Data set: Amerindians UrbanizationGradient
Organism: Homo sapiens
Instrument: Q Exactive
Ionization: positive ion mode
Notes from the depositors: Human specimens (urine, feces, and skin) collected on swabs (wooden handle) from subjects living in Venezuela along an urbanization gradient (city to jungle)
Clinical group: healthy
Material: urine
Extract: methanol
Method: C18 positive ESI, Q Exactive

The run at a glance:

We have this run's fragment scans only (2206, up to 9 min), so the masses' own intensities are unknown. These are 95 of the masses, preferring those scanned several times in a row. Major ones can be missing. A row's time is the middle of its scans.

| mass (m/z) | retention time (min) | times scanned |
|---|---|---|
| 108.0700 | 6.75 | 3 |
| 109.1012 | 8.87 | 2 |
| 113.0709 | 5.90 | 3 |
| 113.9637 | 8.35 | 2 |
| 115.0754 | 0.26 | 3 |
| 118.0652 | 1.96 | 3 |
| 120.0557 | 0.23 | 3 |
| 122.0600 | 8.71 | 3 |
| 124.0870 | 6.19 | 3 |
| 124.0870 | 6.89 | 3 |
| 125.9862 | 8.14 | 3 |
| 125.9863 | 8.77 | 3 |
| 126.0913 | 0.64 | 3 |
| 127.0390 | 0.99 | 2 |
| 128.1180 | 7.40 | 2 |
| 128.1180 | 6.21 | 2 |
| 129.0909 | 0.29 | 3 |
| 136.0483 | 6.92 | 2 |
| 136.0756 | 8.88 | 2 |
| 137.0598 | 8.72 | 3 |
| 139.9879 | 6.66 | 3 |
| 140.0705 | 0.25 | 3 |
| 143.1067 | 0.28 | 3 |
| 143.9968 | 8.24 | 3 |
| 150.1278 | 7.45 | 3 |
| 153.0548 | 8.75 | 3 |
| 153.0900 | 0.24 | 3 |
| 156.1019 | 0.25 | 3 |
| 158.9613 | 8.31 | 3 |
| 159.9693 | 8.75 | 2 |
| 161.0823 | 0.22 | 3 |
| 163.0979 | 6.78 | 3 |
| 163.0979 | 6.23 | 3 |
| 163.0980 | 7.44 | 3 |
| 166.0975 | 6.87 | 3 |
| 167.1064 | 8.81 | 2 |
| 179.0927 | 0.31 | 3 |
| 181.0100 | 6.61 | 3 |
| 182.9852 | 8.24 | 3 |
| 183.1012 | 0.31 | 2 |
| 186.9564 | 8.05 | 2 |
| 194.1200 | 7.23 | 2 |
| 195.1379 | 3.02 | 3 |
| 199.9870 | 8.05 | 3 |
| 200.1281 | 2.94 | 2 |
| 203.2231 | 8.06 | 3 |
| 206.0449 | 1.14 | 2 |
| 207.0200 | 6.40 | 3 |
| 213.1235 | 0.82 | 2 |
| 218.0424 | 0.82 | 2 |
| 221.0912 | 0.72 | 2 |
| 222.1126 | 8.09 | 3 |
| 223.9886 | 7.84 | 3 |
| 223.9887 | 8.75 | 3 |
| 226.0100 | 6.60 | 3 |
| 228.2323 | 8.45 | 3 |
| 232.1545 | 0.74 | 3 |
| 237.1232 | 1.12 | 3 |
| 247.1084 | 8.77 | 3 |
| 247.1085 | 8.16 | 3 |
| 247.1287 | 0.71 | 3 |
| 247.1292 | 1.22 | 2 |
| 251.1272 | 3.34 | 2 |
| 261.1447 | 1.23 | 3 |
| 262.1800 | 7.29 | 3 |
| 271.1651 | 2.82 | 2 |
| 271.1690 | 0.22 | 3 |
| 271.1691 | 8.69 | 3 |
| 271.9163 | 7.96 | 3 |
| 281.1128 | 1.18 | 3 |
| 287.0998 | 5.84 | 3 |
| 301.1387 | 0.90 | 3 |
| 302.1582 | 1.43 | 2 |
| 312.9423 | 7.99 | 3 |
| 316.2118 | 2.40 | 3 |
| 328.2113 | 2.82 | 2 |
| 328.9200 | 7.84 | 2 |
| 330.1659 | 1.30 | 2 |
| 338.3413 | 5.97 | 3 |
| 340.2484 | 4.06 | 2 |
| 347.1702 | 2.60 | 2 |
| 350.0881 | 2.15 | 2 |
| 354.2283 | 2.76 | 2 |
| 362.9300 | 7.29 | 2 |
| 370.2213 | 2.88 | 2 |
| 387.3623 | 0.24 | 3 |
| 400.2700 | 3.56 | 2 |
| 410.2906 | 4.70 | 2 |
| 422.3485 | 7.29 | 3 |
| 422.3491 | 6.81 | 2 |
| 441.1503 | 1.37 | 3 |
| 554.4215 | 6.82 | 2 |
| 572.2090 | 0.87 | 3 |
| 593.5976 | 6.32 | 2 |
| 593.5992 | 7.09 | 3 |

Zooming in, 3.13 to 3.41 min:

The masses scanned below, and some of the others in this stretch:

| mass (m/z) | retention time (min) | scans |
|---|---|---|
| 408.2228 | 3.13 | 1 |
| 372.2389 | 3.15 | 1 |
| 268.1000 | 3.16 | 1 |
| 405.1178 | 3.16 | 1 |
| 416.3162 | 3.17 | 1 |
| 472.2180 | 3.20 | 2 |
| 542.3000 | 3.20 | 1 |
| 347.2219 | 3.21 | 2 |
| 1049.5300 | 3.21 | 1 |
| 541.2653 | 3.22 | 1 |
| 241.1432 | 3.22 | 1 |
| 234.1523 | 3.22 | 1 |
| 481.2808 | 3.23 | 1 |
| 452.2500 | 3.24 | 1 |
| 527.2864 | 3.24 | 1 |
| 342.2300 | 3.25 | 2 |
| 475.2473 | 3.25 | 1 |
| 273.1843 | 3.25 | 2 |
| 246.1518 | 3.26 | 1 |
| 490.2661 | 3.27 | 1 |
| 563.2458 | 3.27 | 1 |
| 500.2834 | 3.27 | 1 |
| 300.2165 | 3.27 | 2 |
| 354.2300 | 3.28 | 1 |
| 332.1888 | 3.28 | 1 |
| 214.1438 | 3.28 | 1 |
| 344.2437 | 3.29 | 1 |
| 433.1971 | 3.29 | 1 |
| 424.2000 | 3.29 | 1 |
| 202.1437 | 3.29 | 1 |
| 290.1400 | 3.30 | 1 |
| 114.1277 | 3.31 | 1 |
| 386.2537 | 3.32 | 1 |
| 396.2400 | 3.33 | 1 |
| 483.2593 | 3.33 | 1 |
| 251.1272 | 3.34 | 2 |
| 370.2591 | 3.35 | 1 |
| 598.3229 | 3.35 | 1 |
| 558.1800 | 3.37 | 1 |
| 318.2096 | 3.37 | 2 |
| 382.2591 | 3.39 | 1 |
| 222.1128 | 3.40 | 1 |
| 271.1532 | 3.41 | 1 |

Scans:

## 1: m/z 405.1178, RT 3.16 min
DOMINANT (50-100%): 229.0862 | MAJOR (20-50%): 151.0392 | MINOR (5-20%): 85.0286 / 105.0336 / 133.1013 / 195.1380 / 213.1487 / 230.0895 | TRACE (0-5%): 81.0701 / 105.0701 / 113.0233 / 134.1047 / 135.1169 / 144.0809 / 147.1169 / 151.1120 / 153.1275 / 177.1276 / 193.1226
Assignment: C20H21O9+; most likely C20H20O9 as [M+H]+. No structure assigned. Estimated probability 0.98.
Candidates for C20H20O9 [M+H]+, with the chance of each: COc1ccc(C(=O)c2ccccc2)c(OC2OC(C(=O)O)C(O)C(O)C2O)c1 (in silico), p=18% | other, p=82%
Assigned peaks: 85.0286 C4H5O2+ | 105.0336 C7H5O+ | 133.1013 C10H13+ | 135.1169 C10H15+ | 151.0392 C8H7O3+ | 229.0862 C14H13O3+

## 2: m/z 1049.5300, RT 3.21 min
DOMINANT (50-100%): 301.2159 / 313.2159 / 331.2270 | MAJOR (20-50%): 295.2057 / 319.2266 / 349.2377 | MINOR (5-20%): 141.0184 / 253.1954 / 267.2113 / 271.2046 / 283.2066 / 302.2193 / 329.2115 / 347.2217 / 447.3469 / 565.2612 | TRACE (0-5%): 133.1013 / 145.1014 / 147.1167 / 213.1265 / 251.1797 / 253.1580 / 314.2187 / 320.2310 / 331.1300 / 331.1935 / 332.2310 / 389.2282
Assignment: Ion formula probably C54H81O20+. Estimated probability 0.59.
Assigned peaks: 141.0184 C6H5O4+ | 253.1954 C19H25+ | 267.2113 C20H27+ | 271.2046 C19H27O+ | 283.2066 C20H27O+ | 295.2057 C21H27O+ | 301.2159 C20H29O2+ | 313.2159 C21H29O2+ | 319.2266 C20H31O3+ | 329.2115 C21H29O3+ | 331.2270 C21H31O3+ | 347.2217 C21H31O4+ | 349.2377 C21H33O4+ | 447.3469 C28H47O4+

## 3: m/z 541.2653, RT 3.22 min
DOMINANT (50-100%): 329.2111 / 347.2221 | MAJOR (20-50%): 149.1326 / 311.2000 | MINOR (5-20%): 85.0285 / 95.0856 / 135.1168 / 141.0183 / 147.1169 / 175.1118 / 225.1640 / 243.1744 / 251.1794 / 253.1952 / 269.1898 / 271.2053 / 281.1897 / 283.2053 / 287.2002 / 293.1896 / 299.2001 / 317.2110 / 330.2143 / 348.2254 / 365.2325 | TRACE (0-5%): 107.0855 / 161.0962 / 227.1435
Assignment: Tentatively CC12CCC(OC3OC(C(=O)O)C(O)C(O)C3O)CC1CCC1C2C(=O)CC2(C)C1CCC2(O)C(=O)CO or a related isomer (C27H40O11, [M+H]+). Estimated probability 0.52.
Candidates for C27H40O11 [M+H]+, with the chance of each: CC12CCC(OC3OC(C(=O)O)C(O)C(O)C3O)CC1CCC1C2C(=O)CC2(C)C1CCC2(O)C(=O)CO, p=33% | CC12CCC(O)CC1CCC1C2C(=O)CC2(C)C1CCC2(O)C(=O)COC1OC(C(=O)O)C(O)C(O)C1O, p=23% | other, p=44%
Assigned peaks: 85.0285 C4H5O2+ | 95.0856 C7H11+ | 107.0855 C8H11+ | 135.1168 C10H15+ | 141.0183 C6H5O4+ | 147.1169 C11H15+ | 149.1326 C11H17+ | 161.0962 C11H13O+ | 175.1118 C12H15O+ | 225.1640 C17H21+ | 227.1435 C16H19O+ | 243.1744 C17H23O+ | 251.1794 C19H23+ | 253.1952 C19H25+ | 269.1898 C19H25O+ | 271.2053 C19H27O+ | 281.1897 C20H25O+ | 283.2053 C20H27O+ | 287.2002 C19H27O2+ | 293.1896 C21H25O+ | 299.2001 C20H27O2+ | 311.2000 C21H27O2+ | 317.2110 C20H29O3+ | 329.2111 C21H29O3+ | 347.2221 C21H31O4+ | 365.2325 C21H33O5+

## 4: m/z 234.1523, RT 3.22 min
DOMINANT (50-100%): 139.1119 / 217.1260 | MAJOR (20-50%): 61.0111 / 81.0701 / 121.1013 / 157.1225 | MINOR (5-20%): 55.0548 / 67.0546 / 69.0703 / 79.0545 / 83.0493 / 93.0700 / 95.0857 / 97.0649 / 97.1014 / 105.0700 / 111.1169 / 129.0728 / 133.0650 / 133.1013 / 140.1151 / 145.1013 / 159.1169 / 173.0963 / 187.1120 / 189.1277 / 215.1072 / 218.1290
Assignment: Ion formula probably C11H24NO2S+. Estimated probability 0.56.
Assigned peaks: 55.0548 C4H7+ | 61.0111 C2H5S+ | 67.0546 C5H7+ | 69.0703 C5H9+ | 79.0545 C6H7+ | 81.0701 C6H9+ | 83.0493 C5H7O+ | 93.0700 C7H9+ | 95.0857 C7H11+ | 97.0649 C6H9O+ | 97.1014 C7H13+ | 105.0700 C8H9+ | 111.1169 C8H15+ | 121.1013 C9H13+ | 129.0728 C7H13S+ | 133.1013 C10H13+ | 139.1119 C9H15O+ | 157.1225 C9H17O2+ loss of C2H7NS | 217.1260 C11H21O2S+ loss of NH3

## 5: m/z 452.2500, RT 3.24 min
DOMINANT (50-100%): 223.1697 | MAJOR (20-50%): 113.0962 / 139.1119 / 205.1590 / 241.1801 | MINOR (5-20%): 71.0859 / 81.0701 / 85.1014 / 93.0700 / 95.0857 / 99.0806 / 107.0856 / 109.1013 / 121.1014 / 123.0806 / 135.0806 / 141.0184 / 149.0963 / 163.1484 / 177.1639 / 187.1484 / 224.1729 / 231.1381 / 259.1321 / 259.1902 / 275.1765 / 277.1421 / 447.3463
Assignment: C20H38NO10+; most likely C20H34O10 as [M+NH4]+. No structure assigned. Estimated probability 0.94.
Assigned peaks: 71.0859 C5H11+ | 81.0701 C6H9+ | 85.1014 C6H13+ | 93.0700 C7H9+ | 95.0857 C7H11+ | 99.0806 C6H11O+ | 107.0856 C8H11+ | 109.1013 C8H13+ | 113.0962 C7H13O+ | 121.1014 C9H13+ | 123.0806 C8H11O+ | 135.0806 C9H11O+ | 139.1119 C9H15O+ | 141.0184 C6H5O4+ | 149.0963 C10H13O+ | 163.1484 C12H19+ | 177.1639 C13H21+ | 187.1484 C14H19+ | 205.1590 C14H21O+ | 223.1697 C14H23O2+ | 231.1381 C15H19O2+ | 241.1801 C14H25O3+ | 259.1902 C14H27O4+

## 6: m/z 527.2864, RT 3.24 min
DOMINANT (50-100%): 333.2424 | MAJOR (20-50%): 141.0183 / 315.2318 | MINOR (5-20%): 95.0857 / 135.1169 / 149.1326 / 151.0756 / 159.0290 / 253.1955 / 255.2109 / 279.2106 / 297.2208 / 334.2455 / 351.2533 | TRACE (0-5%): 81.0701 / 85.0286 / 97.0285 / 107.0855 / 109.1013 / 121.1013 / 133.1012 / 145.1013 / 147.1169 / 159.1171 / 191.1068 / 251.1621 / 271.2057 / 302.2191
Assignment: C27H43O10+; most likely C27H42O10 as [M+H]+. No structure assigned. Estimated probability 0.94. Class: Steroids and steroid derivatives.
Candidates for C27H42O10 [M+H]+, with the chance of each: CC12CC(=O)C3C(CCC4CC(OC5OC(C(=O)O)C(O)C(O)C5O)CCC43C)C1CCC2C(O)CO, p=8% | CC12CCC(O)CC1CCC1C2CCC2(C)C1CCC2(O)C(=O)COC1OC(C(=O)O)C(O)C(O)C1O, p=4% | other, p=88%
Assigned peaks: 85.0286 C4H5O2+ | 95.0857 C7H11+ | 135.1169 C10H15+ | 141.0183 C6H5O4+ | 149.1326 C11H17+ | 151.0756 C9H11O2+ | 159.0290 C6H7O5+ | 159.1171 C12H15+ | 253.1955 C19H25+ | 255.2109 C19H27+ | 279.2106 C21H27+ | 297.2208 C21H29O+ | 315.2318 C21H31O2+ | 333.2424 C21H33O3+ | 351.2533 C21H35O4+

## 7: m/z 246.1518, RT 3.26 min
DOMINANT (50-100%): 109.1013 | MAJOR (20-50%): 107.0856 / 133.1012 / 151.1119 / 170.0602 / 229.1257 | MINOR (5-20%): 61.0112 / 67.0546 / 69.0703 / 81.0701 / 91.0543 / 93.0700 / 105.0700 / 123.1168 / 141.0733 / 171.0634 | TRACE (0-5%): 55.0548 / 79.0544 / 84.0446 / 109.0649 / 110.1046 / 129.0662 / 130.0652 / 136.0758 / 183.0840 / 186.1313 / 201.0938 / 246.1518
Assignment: The ion is C12H24NO2S+. Estimated probability 0.97.
Assigned peaks: 61.0112 C2H5S+ | 67.0546 C5H7+ | 69.0703 C5H9+ | 81.0701 C6H9+ | 91.0543 C7H7+ | 93.0700 C7H9+ | 105.0700 C8H9+ | 107.0856 C8H11+ | 109.1013 C8H13+ | 123.1168 C9H15+ | 133.1012 C10H13+ | 141.0733 C8H13S+ | 151.1119 C10H15O+ | 186.1313 C10H20NS+ loss of C2H4O2 | 229.1257 C12H21O2S+ loss of NH3 | 246.1518 C12H24NO2S+ precursor

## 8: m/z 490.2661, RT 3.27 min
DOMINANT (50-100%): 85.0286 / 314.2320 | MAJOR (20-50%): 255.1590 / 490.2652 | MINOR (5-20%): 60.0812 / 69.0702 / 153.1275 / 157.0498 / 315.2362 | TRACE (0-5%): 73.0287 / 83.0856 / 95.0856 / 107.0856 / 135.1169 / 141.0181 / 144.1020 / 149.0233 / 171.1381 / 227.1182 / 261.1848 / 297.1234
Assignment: The ion is C23H40NO10+. Estimated probability 0.94.
Assigned peaks: 60.0812 C3H10N+ | 69.0702 C5H9+ | 85.0286 C4H5O2+ | 135.1169 C10H15+ | 153.1275 C10H17O+ | 157.0498 C7H9O4+ | 255.1590 C14H23O4+ | 314.2320 C17H32NO4+ | 490.2652 C23H40NO10+ precursor

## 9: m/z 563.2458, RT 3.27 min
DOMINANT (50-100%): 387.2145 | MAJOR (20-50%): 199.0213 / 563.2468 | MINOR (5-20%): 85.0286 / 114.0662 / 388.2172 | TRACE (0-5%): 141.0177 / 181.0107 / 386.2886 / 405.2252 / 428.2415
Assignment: Elutes with scan 3, and together they fit one molecule, C27H40O11, as [M+H]+ there and [M+Na]+ here. That would make the ion C27H40NaO11+.
Candidates for C27H40O11 [M+Na]+, with the chance of each: Tetrahydroaldosterone-3-glucuronide, CC12CCC(OC3OC(C(=O)O)C(O)C(O)C3O)CC1CCC1C2C2CC3(C(O)O2)C(C(=O)CO)CCC13, p=16% | CC12CCC(O)CC1CCC1C2C(=O)CC2(C)C1CCC2(O)C(=O)COC1OC(C(=O)O)C(O)C(O)C1O, p=12% | other, p=72%
Assigned peaks: 85.0286 C4H5O2+ | 181.0107 C6H6NaO5+ | 199.0213 C6H8NaO6+ | 387.2145 C21H32NaO5+ | 563.2468 C27H40NaO11+ precursor

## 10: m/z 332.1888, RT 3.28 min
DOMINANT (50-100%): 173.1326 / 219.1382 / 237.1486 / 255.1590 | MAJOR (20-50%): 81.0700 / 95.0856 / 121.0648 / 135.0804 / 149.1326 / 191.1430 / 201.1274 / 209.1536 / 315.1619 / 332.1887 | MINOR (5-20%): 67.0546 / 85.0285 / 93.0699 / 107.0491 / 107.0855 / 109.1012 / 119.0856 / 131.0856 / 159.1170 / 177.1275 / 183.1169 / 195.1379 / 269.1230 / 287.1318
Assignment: The ion is C16H30NO4S+. Estimated probability 0.90.
Assigned peaks: 67.0546 C5H7+ | 81.0700 C6H9+ | 85.0285 C4H5O2+ | 93.0699 C7H9+ | 95.0856 C7H11+ | 107.0491 C7H7O+ | 107.0855 C8H11+ | 109.1012 C8H13+ | 119.0856 C9H11+ | 121.0648 C8H9O+ | 131.0856 C10H11+ | 135.0804 C9H11O+ | 149.1326 C11H17+ | 159.1170 C12H15+ | 173.1326 C13H17+ | 177.1275 C12H17O+ | 183.1169 C14H15+ | 191.1430 C13H19O+ | 195.1379 C12H19O2+ | 201.1274 C14H17O+ | 209.1536 C13H21O2+ | 219.1382 C14H19O2+ | 237.1486 C14H21O3+ | 255.1590 C14H23O4+ loss of C2H7NS | 287.1318 C14H23O4S+ loss of C2H7N | 315.1619 C16H27O4S+ loss of NH3 | 332.1887 C16H30NO4S+ precursor

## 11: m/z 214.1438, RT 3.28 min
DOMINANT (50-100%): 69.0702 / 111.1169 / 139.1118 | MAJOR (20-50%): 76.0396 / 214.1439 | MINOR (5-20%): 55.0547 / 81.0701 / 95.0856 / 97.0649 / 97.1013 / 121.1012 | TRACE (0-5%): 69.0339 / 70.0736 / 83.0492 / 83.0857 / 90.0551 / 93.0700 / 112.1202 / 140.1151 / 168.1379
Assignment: The ion is C11H20NO3+. Estimated probability 1.00.
Assigned peaks: 55.0547 C4H7+ | 69.0702 C5H9+ | 76.0396 C2H6NO2+ | 81.0701 C6H9+ | 90.0551 C3H8NO2+ | 95.0856 C7H11+ | 97.0649 C6H9O+ | 97.1013 C7H13+ | 111.1169 C8H15+ | 121.1012 C9H13+ loss of C2H7NO3 | 139.1118 C9H15O+ loss of C2H5NO2 | 214.1439 C11H20NO3+ precursor

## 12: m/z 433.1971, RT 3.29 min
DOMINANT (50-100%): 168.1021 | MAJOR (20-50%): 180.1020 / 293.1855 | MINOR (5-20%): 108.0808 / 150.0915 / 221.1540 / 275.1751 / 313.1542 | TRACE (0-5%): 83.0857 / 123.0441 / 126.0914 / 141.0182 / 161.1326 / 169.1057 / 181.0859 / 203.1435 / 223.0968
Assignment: Ion formula probably C22H29N2O7+. This scan alone may not settle the call. Estimated probability 0.73.
Assigned peaks: 108.0808 C7H10N+ | 126.0914 C7H12NO+ | 141.0182 C6H5O4+ | 150.0915 C9H12NO+ | 168.1021 C9H14NO2+ | 180.1020 C10H14NO2+ | 221.1540 C14H21O2+ | 275.1751 C16H23N2O2+ | 293.1855 C16H25N2O3+ | 313.1542 C18H21N2O3+

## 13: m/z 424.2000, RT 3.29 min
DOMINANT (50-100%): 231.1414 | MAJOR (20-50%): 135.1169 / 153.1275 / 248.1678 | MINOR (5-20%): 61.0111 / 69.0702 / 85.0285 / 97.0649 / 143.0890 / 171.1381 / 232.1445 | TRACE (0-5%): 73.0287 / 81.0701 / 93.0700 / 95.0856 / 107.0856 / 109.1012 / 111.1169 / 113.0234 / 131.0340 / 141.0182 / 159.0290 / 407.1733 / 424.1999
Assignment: Mass differences fit C6H8O6 to 248.1678. Ranked ion formulas (unconfirmed): C18H34NO8S+ 0.69. Top candidate: [M+NH4]+ of C18H30O8S. Under C18H34NO8S+: assigned product ions: 248.1678 C12H26NO2S+, 231.1414 C12H23O2S+, 171.1381 C10H19O2+, 153.1275 C10H17O+, 143.0890 C8H15S+, 135.1169 C10H15+, 107.0856 C8H11+, 97.0649 C6H9O+, 95.0856 C7H11+, 85.0285 C4H5O2+, 69.0702 C5H9+, 61.0111 C2H5S+.

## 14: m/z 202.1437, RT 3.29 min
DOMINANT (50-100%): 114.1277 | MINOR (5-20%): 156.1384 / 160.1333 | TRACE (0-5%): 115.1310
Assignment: Likely N-Acetylaminooctanoic acid, CCCCCCC(NC(C)=O)C(=O)O (C10H19NO3, [M+H]+). Estimated probability 0.73.
Candidates for C10H19NO3 [M+H]+, with the chance of each: N-Acetylaminooctanoic acid, CCCCCCC(NC(C)=O)C(=O)O, p=73% | other, p=27%
Assigned peaks: 114.1277 C7H16N+ loss of C3H4O3 | 156.1384 C9H18NO+ loss of CH2O2 | 160.1333 C8H18NO2+ loss of C2H2O

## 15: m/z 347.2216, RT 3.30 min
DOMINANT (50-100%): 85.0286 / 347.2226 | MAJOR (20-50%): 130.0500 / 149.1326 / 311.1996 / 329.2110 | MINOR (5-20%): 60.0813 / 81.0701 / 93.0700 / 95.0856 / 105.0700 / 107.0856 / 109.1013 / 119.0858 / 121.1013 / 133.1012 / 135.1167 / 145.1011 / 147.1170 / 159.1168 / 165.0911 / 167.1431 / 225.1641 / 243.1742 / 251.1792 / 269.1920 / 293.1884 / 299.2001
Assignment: The ion is C21H31O4+. Estimated probability 1.00.
Assigned peaks: 81.0701 C6H9+ | 85.0286 C4H5O2+ | 93.0700 C7H9+ | 95.0856 C7H11+ | 105.0700 C8H9+ | 107.0856 C8H11+ | 109.1013 C8H13+ | 119.0858 C9H11+ | 121.1013 C9H13+ | 133.1012 C10H13+ | 135.1167 C10H15+ | 145.1011 C11H13+ | 147.1170 C11H15+ | 149.1326 C11H17+ | 159.1168 C12H15+ | 165.0911 C10H13O2+ | 167.1431 C11H19O+ | 225.1641 C17H21+ | 243.1742 C17H23O+ | 251.1792 C19H23+ | 299.2001 C20H27O2+ loss of CH4O2 | 311.1996 C21H27O2+ loss of 2 H2O | 329.2110 C21H29O3+ loss of H2O | 347.2226 C21H31O4+ precursor

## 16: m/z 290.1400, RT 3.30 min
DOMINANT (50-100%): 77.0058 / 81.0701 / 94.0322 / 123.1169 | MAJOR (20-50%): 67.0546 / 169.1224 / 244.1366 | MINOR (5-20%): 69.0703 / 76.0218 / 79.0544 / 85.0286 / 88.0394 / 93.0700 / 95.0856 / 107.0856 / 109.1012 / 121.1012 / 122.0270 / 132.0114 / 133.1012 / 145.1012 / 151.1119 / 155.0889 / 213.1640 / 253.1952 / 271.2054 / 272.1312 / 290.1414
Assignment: C13H24NO4S+; most likely C13H23NO4S as [M+H]+. No structure assigned. Estimated probability 0.78.
Assigned peaks: 67.0546 C5H7+ | 69.0703 C5H9+ | 76.0218 C2H6NS+ | 77.0058 C2H5OS+ | 79.0544 C6H7+ | 81.0701 C6H9+ | 85.0286 C4H5O2+ | 88.0394 C3H6NO2+ | 93.0700 C7H9+ | 94.0322 C2H8NOS+ | 95.0856 C7H11+ | 107.0856 C8H11+ | 109.1012 C8H13+ | 121.1012 C9H13+ | 122.0270 C3H8NO2S+ | 123.1169 C9H15+ | 132.0114 C4H6NO2S+ | 133.1012 C10H13+ | 145.1012 C11H13+ | 151.1119 C10H15O+ | 155.0889 C9H15S+ | 169.1224 C10H17O2+ | 244.1366 C12H22NO2S+ loss of CH2O2 | 272.1312 C13H22NO3S+ loss of H2O | 290.1414 C13H24NO4S+ precursor

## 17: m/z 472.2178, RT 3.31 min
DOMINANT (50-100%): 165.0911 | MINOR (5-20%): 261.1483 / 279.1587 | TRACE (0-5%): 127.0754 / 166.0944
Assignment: [M+NH4]+ of C22H30O10; probably alpha-CEHC glucuronide, Cc1c(C)c2c(c(C)c1OC1OC(C(=O)O)C(O)C(O)C1O)CCC(C)(CCC(=O)O)O2 or a near isomer. Estimated probability 0.86. Class: Organooxygen compounds.
Candidates for C22H30O10 [M+NH4]+, with the chance of each: alpha-CEHC glucuronide, Cc1c(C)c2c(c(C)c1OC1OC(C(=O)O)C(O)C(O)C1O)CCC(C)(CCC(=O)O)O2, p=36% | other, p=64%
Assigned peaks: 165.0911 C10H13O2+ | 261.1483 C16H21O3+ | 279.1587 C16H23O4+

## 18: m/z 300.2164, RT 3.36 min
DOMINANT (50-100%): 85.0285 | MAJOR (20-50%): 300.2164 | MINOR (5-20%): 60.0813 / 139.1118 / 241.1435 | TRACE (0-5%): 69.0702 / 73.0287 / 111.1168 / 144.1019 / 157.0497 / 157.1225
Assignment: [M+H]+ of CAR 9:1, C16H29NO4 (rule-based lipid annotation).
Assigned peaks: 60.0813 C3H10N+ | 69.0702 C5H9+ | 85.0285 C4H5O2+ | 139.1118 C9H15O+ | 241.1435 C13H21O4+ loss of C3H9N | 300.2164 C16H30NO4+ precursor

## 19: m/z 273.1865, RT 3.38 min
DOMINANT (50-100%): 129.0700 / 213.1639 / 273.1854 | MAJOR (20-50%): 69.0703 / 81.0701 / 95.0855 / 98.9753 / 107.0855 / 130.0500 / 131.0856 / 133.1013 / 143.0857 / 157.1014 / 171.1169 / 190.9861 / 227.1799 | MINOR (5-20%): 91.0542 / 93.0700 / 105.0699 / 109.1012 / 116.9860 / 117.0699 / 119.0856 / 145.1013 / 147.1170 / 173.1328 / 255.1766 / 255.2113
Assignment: The ion is C18H25O2+. Estimated probability 0.99.
Assigned peaks: 69.0703 C5H9+ | 81.0701 C6H9+ | 91.0542 C7H7+ | 93.0700 C7H9+ | 95.0855 C7H11+ | 105.0699 C8H9+ | 107.0855 C8H11+ | 109.1012 C8H13+ | 117.0699 C9H9+ | 119.0856 C9H11+ | 129.0700 C10H9+ | 131.0856 C10H11+ | 133.1013 C10H13+ | 143.0857 C11H11+ | 145.1013 C11H13+ | 147.1170 C11H15+ | 157.1014 C12H13+ | 171.1169 C13H15+ | 173.1328 C13H17+ | 213.1639 C16H21+ loss of C2H4O2 | 227.1799 C17H23+ loss of CH2O2 | 273.1854 C18H25O2+ precursor

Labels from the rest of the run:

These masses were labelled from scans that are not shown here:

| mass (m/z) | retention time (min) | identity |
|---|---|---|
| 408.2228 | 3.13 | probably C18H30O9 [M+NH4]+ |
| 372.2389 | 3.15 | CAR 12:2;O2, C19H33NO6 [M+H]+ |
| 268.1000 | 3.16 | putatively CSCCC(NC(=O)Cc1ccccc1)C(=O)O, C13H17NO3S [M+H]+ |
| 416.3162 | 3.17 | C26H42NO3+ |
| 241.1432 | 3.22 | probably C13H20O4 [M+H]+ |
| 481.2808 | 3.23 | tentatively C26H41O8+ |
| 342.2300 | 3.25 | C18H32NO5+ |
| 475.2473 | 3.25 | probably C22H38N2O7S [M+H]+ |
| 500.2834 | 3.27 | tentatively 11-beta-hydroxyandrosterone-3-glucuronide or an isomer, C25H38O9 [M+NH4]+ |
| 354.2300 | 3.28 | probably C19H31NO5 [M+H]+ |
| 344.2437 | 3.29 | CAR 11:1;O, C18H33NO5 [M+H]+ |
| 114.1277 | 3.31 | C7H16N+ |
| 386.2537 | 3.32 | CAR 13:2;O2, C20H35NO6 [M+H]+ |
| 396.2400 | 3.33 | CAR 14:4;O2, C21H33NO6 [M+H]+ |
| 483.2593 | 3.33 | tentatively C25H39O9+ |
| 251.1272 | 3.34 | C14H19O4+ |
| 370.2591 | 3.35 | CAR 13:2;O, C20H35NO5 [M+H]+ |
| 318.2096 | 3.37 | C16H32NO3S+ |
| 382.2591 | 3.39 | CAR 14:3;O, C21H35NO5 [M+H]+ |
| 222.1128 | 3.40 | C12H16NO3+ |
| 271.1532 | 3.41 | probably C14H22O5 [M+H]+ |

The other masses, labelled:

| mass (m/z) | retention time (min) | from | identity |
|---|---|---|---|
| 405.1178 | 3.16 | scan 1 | probably C20H20O9 [M+H]+ |
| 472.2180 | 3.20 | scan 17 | likely alpha-CEHC glucuronide or an isomer, C22H30O10 [M+NH4]+ |
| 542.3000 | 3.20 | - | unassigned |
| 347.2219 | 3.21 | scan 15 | C21H31O4+ |
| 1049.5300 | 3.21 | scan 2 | tentatively C54H81O20+ |
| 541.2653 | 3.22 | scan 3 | tentatively CC12CCC(OC3OC(C(=O)O)C(O)C(O)C3O)CC1CCC1C2C(=O)CC2(C)C1CCC2(O)C(=O)CO or an isomer, C27H40O11 [M+H]+ |
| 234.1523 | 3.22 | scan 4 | tentatively C11H24NO2S+ |
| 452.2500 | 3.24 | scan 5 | probably C20H34O10 [M+NH4]+ |
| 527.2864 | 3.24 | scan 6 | probably C27H42O10 [M+H]+ |
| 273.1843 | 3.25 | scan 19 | C18H25O2+ |
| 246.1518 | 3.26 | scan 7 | C12H24NO2S+ |
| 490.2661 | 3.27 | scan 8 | C23H40NO10+ |
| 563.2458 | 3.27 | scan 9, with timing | probably [M+Na]+ of the molecule that gives 541.2653 (C27H40O11) |
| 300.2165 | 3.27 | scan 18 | CAR 9:1, C16H29NO4 [M+H]+ |
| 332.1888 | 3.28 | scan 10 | C16H30NO4S+ |
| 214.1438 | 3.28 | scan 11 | C11H20NO3+ |
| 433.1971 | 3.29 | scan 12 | tentatively C22H29N2O7+ |
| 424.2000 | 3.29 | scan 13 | unassigned |
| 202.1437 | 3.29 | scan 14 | likely N-Acetylaminooctanoic acid, C10H19NO3 [M+H]+ |
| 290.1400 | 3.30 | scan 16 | probably C13H23NO4S [M+H]+ |
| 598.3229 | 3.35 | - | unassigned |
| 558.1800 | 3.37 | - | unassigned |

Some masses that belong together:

- At 3.22 min, 2 masses probably come from one molecule, tentatively CC12CCC(OC3OC(C(=O)O)C(O)C(O)C3O)CC1CCC1C2C(=O)CC2(C)C1CCC2(O)C(=O)CO or an isomer (C27H40O11): 541.2653 [M+H]+ and 563.2458 [M+Na]+.